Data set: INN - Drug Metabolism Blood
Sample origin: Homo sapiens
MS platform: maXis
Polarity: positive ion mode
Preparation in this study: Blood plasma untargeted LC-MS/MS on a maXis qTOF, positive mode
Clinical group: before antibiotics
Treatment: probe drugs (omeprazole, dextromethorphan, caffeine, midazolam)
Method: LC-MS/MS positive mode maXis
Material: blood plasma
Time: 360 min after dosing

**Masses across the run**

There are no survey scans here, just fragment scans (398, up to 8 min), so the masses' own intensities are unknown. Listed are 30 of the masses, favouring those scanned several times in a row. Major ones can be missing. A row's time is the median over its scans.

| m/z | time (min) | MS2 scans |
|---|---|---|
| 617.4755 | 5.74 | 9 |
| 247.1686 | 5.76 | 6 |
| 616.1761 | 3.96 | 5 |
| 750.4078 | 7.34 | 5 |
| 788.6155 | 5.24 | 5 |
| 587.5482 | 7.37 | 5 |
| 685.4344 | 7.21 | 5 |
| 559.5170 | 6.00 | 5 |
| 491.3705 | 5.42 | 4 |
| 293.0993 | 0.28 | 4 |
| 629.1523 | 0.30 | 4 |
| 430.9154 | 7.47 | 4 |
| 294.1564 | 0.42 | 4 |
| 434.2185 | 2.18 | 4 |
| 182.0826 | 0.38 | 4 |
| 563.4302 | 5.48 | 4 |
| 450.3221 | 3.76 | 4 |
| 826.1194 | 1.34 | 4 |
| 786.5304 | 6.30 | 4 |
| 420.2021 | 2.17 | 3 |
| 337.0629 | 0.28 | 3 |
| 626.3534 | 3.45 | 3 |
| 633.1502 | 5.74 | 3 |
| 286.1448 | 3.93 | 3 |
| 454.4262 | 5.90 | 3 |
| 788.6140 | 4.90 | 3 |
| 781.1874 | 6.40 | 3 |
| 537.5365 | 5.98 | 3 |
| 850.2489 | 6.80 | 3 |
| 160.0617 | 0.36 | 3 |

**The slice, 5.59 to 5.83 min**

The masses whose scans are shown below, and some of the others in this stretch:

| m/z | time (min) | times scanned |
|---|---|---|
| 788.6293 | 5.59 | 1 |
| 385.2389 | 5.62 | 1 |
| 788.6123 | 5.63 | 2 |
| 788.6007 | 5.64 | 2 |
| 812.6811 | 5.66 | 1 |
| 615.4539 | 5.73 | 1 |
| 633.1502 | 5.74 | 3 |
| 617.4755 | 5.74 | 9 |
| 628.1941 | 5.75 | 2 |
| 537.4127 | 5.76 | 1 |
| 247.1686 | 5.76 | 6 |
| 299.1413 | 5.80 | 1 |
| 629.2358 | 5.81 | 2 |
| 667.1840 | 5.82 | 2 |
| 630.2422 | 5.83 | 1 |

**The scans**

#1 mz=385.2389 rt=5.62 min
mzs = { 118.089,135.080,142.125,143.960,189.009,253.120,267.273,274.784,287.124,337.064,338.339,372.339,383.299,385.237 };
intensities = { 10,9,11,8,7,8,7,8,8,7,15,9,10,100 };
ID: Tentative composition C22H34NaO4+. A better scan would help confirm this.

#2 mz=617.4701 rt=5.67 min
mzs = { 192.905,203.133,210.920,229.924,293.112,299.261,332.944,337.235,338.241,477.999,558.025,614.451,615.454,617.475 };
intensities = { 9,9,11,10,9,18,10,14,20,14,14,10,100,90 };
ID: Tentative composition C36H66NaO6+. A better scan would help confirm this.

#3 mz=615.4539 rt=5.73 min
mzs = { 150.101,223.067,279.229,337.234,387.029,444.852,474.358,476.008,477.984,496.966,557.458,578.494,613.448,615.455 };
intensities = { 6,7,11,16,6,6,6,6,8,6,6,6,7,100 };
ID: Tentative composition C36H64NaO6+. A better scan would help confirm this.

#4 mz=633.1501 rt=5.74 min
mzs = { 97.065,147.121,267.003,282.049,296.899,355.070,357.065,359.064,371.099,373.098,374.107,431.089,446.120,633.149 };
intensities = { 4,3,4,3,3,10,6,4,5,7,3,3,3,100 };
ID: Tentative composition C27H30NaO16+. This ion alone may not settle the call. Estimated probability 0.77.
Peak formulas, by exact mass:
- 97.065 C6H9O+
- 359.064 C14H15O11+
- 633.149 C27H30NaO16+ (precursor)

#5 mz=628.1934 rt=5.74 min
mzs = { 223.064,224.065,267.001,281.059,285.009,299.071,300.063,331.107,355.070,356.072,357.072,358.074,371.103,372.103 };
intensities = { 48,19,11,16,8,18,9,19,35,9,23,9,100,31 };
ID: Tentative composition C27H34NO16+. A better scan would help confirm this. Estimated probability 0.77.
Peak formulas, by exact mass:
- 285.009 C7H9O12+
- 299.071 C20H11O3+

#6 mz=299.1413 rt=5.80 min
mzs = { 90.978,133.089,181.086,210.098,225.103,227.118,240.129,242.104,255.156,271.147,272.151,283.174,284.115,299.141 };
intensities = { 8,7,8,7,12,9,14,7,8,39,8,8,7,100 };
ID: Tentative composition C17H19N2O3+. A better scan would help confirm this. Estimated probability 0.81.
Peak formulas, by exact mass:
- 181.086 C10H13O3+ loss of C7H6N2
- 225.103 C14H13N2O+ loss of C3H6O2
- 227.118 C14H15N2O+ loss of C3H4O2
- 271.147 C16H19N2O2+ loss of CO
- 299.141 C17H19N2O3+ (precursor)

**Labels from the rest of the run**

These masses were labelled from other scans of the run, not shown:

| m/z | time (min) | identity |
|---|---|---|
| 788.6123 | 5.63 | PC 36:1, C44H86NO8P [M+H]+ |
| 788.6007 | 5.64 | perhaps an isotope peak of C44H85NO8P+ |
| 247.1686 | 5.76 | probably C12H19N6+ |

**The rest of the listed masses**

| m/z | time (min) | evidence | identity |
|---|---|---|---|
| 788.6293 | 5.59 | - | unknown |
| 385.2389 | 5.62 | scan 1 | tentatively C22H34NaO4+ |
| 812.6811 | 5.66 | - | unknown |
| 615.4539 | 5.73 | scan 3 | tentatively C36H64NaO6+ |
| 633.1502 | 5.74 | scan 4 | tentatively C27H30NaO16+ |
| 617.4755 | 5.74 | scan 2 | tentatively C36H66NaO6+ |
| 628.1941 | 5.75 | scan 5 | tentatively C27H34NO16+ |
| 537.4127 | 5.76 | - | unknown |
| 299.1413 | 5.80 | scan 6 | tentatively C17H19N2O3+ |
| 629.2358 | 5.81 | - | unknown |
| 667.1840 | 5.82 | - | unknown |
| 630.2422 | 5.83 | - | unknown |